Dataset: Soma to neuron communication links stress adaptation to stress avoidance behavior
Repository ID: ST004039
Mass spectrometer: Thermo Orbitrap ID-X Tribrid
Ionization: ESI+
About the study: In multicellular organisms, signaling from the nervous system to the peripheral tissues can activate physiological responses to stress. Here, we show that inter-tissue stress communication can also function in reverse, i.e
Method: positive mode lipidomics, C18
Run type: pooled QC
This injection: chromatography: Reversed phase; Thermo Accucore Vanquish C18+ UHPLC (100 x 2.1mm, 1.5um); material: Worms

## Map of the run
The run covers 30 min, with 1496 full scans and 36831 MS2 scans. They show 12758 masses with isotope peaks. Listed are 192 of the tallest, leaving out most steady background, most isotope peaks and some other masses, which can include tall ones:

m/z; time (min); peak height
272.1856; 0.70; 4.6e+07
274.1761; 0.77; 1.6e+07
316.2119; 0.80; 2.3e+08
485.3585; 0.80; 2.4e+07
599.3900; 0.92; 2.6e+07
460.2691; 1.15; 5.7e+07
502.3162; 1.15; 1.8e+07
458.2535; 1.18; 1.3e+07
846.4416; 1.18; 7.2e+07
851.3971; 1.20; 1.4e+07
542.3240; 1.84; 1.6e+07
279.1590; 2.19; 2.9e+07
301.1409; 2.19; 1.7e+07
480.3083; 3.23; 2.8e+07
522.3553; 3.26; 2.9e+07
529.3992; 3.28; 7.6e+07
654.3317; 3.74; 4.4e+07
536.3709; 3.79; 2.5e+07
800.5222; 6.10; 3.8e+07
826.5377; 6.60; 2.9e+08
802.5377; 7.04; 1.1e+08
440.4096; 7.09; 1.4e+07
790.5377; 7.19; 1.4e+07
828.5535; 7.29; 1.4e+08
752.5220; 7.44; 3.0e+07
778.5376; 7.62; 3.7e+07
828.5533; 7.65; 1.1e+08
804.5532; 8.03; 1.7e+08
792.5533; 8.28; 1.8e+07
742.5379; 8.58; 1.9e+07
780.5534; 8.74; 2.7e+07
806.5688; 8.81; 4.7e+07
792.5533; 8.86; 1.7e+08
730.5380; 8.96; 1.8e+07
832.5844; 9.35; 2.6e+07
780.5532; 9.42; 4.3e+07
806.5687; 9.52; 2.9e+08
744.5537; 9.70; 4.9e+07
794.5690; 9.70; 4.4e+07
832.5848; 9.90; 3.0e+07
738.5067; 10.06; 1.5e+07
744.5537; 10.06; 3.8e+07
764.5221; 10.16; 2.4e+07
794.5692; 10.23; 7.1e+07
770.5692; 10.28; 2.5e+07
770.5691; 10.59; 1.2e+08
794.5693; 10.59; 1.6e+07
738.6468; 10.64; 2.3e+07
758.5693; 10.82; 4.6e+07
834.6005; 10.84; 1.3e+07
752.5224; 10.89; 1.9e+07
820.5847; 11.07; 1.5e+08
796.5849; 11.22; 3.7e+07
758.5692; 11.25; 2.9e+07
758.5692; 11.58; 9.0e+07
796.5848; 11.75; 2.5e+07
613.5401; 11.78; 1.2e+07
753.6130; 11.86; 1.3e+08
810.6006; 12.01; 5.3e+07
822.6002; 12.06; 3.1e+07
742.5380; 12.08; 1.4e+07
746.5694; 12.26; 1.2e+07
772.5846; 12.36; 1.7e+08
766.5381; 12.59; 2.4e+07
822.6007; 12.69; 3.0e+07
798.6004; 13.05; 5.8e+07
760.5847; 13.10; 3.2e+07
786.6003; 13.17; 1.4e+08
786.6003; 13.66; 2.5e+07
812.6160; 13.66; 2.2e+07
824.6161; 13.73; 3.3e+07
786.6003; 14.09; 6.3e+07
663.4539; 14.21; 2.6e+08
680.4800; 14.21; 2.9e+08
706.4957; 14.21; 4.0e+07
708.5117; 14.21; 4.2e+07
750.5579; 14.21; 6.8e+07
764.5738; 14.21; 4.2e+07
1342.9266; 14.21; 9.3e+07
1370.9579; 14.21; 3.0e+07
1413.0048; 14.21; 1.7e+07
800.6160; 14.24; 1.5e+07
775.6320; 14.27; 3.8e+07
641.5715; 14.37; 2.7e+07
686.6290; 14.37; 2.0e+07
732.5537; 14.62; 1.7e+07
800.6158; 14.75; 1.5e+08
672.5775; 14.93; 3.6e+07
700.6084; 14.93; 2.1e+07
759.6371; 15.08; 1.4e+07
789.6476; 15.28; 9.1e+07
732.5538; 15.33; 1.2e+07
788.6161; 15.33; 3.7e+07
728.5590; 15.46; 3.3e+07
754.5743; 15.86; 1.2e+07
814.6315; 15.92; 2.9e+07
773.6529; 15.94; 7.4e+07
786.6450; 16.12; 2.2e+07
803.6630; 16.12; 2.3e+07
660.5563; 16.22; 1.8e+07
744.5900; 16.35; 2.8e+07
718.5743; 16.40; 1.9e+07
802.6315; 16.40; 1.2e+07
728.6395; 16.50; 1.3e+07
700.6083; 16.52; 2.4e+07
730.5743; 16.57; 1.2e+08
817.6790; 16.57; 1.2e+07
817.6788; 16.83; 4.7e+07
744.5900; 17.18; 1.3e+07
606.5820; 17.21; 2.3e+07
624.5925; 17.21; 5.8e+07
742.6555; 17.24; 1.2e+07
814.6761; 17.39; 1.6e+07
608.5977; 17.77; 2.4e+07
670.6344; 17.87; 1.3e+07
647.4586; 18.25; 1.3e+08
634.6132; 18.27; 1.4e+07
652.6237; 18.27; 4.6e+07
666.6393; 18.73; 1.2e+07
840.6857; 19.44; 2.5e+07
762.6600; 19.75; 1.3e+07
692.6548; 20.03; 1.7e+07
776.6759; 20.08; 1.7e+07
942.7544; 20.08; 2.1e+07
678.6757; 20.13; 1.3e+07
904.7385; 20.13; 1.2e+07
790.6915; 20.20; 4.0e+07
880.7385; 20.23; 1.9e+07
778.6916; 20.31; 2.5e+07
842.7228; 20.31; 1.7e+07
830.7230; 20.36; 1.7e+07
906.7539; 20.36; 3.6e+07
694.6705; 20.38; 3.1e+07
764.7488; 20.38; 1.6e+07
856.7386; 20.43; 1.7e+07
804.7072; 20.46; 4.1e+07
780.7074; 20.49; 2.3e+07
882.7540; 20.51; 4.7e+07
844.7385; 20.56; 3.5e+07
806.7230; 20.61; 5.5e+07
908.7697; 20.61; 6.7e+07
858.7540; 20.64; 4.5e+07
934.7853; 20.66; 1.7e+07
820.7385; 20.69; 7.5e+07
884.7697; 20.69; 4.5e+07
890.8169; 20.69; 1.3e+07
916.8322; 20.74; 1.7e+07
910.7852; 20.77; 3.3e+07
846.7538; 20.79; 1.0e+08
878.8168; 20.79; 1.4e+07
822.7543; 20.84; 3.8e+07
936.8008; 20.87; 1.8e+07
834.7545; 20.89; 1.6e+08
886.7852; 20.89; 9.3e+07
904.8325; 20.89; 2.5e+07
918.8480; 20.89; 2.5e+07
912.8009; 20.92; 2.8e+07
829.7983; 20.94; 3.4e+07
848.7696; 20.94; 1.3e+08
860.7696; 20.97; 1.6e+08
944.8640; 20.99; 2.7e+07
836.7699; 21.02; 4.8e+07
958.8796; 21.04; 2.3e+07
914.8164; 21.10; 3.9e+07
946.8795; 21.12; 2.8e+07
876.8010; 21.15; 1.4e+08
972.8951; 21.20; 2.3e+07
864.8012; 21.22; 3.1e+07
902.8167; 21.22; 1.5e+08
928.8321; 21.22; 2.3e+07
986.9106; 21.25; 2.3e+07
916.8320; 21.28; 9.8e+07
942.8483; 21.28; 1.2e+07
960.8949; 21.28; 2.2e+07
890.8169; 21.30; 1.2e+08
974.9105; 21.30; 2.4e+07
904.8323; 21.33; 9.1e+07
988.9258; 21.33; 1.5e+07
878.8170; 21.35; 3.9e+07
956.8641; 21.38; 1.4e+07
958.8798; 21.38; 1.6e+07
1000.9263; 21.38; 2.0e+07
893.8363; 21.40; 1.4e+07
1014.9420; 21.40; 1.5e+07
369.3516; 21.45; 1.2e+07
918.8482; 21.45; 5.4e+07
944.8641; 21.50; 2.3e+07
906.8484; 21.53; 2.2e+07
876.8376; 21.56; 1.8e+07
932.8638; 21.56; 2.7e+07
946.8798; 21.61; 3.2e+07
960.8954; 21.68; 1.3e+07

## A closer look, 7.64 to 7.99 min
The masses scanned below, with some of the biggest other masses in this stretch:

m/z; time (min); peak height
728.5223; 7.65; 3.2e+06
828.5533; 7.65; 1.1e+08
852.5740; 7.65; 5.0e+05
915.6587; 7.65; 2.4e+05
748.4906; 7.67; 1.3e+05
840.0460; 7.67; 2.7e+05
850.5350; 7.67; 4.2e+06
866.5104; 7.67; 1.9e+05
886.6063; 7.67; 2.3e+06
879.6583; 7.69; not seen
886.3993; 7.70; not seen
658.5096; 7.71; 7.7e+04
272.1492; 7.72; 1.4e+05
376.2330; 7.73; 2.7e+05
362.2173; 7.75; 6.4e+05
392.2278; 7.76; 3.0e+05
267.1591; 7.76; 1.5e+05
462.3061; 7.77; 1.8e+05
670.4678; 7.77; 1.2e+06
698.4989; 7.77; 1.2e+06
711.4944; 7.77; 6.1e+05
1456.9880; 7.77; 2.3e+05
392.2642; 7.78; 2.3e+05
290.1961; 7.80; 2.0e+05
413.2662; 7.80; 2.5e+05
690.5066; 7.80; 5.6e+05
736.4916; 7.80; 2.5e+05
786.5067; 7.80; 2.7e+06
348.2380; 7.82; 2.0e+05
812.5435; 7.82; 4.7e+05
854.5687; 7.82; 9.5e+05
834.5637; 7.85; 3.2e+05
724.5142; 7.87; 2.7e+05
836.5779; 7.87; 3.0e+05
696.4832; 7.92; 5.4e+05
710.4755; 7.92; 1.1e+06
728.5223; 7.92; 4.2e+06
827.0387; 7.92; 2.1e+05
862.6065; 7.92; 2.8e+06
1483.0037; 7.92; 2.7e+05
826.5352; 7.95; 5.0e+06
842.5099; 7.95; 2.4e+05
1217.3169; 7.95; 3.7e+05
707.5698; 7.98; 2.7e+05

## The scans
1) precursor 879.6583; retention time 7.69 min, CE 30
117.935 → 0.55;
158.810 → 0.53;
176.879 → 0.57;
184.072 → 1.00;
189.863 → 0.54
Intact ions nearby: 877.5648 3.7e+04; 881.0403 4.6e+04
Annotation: C50H92N2O8P+; most likely C50H88NO8P as [M+NH4]+. No structure assigned. Much of the strong signal is not assigned to this ion.

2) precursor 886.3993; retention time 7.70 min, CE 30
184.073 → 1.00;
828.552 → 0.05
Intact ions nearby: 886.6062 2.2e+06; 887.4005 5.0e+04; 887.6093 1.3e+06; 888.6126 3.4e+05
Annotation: Best ion formula, uncertain: C53H62NO7P2+. Another ion of the same compound would help confirm this. Estimated probability 0.70.
Annotated peaks:
184.073 C5H15NO4P+

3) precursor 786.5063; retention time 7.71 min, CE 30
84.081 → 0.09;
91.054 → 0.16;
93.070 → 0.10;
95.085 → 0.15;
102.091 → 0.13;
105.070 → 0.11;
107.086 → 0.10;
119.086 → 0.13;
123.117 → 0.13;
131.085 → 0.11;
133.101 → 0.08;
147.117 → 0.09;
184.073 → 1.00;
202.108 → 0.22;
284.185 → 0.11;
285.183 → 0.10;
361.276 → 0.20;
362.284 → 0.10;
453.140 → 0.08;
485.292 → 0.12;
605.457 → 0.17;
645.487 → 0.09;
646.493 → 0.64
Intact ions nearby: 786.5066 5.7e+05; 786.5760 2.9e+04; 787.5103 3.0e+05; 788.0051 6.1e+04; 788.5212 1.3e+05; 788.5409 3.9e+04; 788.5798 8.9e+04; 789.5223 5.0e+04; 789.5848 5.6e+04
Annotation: Composition C45H73NO8P+; not identified further. Estimated probability 0.91. Class: Glycerophospholipids.
Annotated peaks:
84.081 C5H10N+
91.054 C7H7+
93.070 C7H9+
95.085 C7H11+
102.091 C5H12NO+
105.070 C8H9+
107.086 C8H11+
119.086 C9H11+
123.117 C9H15+
131.085 C10H11+
133.101 C10H13+
147.117 C11H15+
184.073 C5H15NO4P+
202.108 C9H16NO4+
284.185 C15H26NO4+
285.183 C12H30O5P+
361.276 C26H35N+•
362.284 C26H36N+
645.487 C43H65O4+ loss of C2H8NO4P
646.493 C39H69NO4P+ loss of C6H4O4

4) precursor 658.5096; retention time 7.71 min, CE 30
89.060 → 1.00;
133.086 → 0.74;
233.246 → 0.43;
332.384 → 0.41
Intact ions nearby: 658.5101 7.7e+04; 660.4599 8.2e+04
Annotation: C33H72NO11+; most likely C33H68O11 as [M+NH4]+. No structure assigned. Estimated probability 0.72.
Annotated peaks:
89.060 C4H9O2+
133.086 C6H13O3+
Ranked candidates for C33H68O11 [M+NH4]+:
26% C13-Alcohol-10-ethoxylate, CCCCCCCCCCCCCOCCOCCOCCOCCOCCOCCOCCOCCOCCOCCO
74% not listed

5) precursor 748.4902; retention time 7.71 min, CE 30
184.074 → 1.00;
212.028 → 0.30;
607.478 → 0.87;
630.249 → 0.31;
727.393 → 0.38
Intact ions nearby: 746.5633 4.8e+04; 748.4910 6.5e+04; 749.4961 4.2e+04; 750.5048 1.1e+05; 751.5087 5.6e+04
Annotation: Best ion formula, uncertain: C42H71NO8P+.

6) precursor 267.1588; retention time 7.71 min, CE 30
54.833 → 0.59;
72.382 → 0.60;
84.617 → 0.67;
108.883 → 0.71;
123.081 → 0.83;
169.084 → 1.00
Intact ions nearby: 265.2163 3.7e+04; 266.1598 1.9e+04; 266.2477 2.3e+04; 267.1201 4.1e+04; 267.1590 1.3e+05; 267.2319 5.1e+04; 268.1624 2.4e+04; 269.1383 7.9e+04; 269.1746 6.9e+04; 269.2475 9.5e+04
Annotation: Composition C15H23O4+; not identified further. A better scan would help confirm this. Much of the strong signal is not assigned to this ion.

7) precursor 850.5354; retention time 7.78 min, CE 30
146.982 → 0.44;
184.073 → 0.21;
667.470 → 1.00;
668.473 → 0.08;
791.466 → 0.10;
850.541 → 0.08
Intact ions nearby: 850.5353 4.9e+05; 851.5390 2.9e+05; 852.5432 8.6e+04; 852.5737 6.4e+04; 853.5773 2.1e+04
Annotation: C48H78NNaO8P+; most likely C48H78NO8P as [M+Na]+. No structure assigned. Estimated probability 0.97. Class: Glycerophospholipids.
Annotated peaks:
146.982 C2H5NaO4P+
850.541 precursor

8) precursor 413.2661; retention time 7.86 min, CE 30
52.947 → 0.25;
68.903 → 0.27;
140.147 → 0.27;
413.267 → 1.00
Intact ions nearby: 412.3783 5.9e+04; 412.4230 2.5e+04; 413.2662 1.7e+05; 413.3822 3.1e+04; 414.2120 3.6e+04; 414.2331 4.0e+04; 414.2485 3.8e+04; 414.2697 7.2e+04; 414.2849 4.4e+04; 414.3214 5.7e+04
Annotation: Composition C24H38NaO4+; not identified further. A better scan would help confirm this.

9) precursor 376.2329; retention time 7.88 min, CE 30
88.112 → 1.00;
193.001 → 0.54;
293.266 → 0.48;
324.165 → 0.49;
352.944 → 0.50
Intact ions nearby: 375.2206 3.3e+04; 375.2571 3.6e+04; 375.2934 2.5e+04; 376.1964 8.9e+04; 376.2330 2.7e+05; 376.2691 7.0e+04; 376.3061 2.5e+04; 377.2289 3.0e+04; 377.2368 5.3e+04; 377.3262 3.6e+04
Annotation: Best ion formula, uncertain: C18H34NO7+. A better scan would help confirm this.

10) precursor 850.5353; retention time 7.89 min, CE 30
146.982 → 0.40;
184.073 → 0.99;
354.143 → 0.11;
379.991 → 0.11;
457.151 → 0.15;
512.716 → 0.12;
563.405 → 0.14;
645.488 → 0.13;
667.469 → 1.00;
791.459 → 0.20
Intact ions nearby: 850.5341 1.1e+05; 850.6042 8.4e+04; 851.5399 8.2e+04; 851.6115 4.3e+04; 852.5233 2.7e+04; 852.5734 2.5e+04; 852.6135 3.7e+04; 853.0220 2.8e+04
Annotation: Composition C48H78NNaO8P+; not identified further. Estimated probability 0.97. Class: Glycerophospholipids.
Annotated peaks:
146.982 C2H5NaO4P+
354.143 C15H26NNaO5P+
645.488 C43H65O4+
791.459 C45H69NaO8P+ loss of C3H9N

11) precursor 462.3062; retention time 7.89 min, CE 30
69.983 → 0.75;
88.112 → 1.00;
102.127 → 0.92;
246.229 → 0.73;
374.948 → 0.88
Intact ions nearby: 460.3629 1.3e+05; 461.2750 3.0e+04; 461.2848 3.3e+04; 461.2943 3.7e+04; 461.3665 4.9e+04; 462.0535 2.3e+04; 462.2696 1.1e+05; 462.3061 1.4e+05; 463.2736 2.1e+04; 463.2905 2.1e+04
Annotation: Best ion formula, uncertain: C23H44NO8+. Another ion of the same compound would help confirm this. Much of the strong signal is not assigned to this ion.

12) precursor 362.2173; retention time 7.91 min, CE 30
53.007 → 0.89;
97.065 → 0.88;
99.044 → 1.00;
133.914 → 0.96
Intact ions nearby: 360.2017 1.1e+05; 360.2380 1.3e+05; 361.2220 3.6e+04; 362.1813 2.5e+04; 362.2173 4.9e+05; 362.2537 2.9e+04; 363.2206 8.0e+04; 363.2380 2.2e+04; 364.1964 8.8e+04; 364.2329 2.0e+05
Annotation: Composition C17H32NO7+; not identified further. A better scan would help confirm this. Estimated probability 0.92.
Annotated peaks:
97.065 C6H9O+
99.044 C5H7O2+

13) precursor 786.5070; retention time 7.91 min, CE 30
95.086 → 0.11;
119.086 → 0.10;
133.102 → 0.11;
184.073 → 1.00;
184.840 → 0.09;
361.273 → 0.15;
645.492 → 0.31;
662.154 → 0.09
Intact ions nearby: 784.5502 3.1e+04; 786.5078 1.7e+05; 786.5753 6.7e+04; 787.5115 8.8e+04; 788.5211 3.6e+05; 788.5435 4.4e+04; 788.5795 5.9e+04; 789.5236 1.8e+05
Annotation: Composition C45H73NO8P+; not identified further. Estimated probability 1.00. Class: Glycerophospholipids.
Annotated peaks:
95.086 C7H11+
119.086 C9H11+
133.102 C10H13+
184.073 C5H15NO4P+
361.273 C23H37O3+

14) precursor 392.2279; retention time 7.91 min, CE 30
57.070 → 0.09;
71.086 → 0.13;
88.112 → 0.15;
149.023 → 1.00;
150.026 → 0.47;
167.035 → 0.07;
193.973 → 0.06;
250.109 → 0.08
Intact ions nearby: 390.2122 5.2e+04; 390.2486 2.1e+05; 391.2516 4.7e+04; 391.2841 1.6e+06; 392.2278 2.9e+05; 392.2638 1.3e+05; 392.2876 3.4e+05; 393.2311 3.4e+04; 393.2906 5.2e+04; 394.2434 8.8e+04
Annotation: Best ion formula, uncertain: C18H34NO8+. This spectrum alone may not be enough to confirm it. Estimated probability 0.73. The spectrum may be mixed.
Annotated peaks:
57.070 C4H9+
71.086 C5H11+
149.023 C8H5O3+

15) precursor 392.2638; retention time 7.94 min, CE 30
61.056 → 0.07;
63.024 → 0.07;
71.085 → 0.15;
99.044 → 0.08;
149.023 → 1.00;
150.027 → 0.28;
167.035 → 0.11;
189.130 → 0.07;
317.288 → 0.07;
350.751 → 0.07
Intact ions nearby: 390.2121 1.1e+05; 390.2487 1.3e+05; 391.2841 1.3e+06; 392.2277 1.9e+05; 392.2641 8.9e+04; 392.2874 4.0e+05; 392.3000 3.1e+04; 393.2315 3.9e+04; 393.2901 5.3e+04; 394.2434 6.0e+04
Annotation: Best ion formula, uncertain: C19H38NO7+. This spectrum alone may not be enough to confirm it. Estimated probability 0.61. The spectrum may be mixed.
Annotated peaks:
63.024 C5H3+
71.085 C5H11+
99.044 C5H7O2+
149.023 C8H5O3+

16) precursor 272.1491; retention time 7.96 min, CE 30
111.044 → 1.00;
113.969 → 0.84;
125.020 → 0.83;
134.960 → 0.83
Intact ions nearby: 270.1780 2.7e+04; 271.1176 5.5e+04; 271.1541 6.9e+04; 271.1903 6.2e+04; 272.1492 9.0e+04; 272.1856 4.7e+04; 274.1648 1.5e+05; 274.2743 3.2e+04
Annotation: Composition C13H22NO5+; not identified further. A better scan would help confirm this. Much of the strong signal is not assigned to this ion.

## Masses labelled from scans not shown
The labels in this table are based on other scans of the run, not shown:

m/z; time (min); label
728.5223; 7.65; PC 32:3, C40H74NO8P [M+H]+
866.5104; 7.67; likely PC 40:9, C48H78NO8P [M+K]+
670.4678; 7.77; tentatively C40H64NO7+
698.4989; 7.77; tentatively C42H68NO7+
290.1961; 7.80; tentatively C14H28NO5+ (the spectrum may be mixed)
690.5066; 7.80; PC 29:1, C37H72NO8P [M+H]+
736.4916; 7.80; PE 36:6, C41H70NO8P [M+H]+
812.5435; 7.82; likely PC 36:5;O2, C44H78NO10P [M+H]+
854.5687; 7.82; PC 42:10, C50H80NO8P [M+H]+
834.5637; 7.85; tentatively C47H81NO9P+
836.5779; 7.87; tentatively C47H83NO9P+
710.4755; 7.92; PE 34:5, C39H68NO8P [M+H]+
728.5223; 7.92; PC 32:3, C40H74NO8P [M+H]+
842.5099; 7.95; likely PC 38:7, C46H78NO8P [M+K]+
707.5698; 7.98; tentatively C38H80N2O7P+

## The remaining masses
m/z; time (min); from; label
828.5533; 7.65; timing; probably [M+H]+ of the molecule that gives 866.5104 (likely PC 40:9)
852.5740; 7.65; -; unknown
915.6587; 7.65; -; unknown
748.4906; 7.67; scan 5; tentatively C42H71NO8P+
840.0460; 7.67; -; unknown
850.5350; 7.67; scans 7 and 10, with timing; probably [M+Na]+ of the molecule that gives 866.5104 (likely PC 40:9)
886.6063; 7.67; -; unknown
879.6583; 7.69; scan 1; probably C50H88NO8P [M+NH4]+ (the spectrum may be mixed) (not in the survey scan, so doubtful)
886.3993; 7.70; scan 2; tentatively C53H62NO7P2+ (not in the survey scan, so doubtful)
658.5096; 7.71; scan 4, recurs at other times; probably C33H68O11 [M+NH4]+ (perhaps background, or a peak's tail)
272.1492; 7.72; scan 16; probably C13H22NO5+ (the spectrum may be mixed)
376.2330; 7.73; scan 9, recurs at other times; tentatively C18H34NO7+ (perhaps background, or a peak's tail)
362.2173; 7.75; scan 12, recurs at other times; probably C17H32NO7+ (perhaps background, or a peak's tail)
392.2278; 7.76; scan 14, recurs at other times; tentatively C18H34NO8+ (the spectrum may be mixed) (perhaps background, or a peak's tail)
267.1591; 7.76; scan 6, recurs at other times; probably C15H23O4+ (the spectrum may be mixed) (perhaps background, or a peak's tail)
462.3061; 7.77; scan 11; tentatively C23H44NO8+ (the spectrum may be mixed)
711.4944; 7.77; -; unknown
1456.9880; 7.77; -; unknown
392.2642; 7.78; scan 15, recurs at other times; tentatively C19H38NO7+ (the spectrum may be mixed) (perhaps background, or a peak's tail)
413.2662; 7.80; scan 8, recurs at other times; probably C24H38NaO4+ (perhaps background, or a peak's tail)
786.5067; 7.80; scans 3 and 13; C45H73NO8P+
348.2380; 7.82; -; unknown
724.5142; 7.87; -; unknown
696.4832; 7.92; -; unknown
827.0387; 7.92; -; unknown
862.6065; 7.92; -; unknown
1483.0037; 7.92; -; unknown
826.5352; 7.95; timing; probably [M+Na]+ of the molecule that gives 842.5099 (likely PC 38:7)
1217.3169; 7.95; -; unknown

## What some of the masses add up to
- At 7.67 min, 3 masses probably come from one molecule, likely PC 40:9 (C48H78NO8P): 866.5104 [M+K]+, 828.5533 [M+H]+ and 850.5350 [M+Na]+.
- At 7.95 min, 2 masses probably come from one molecule, likely PC 38:7 (C46H78NO8P): 842.5099 [M+K]+ and 826.5352 [M+Na]+.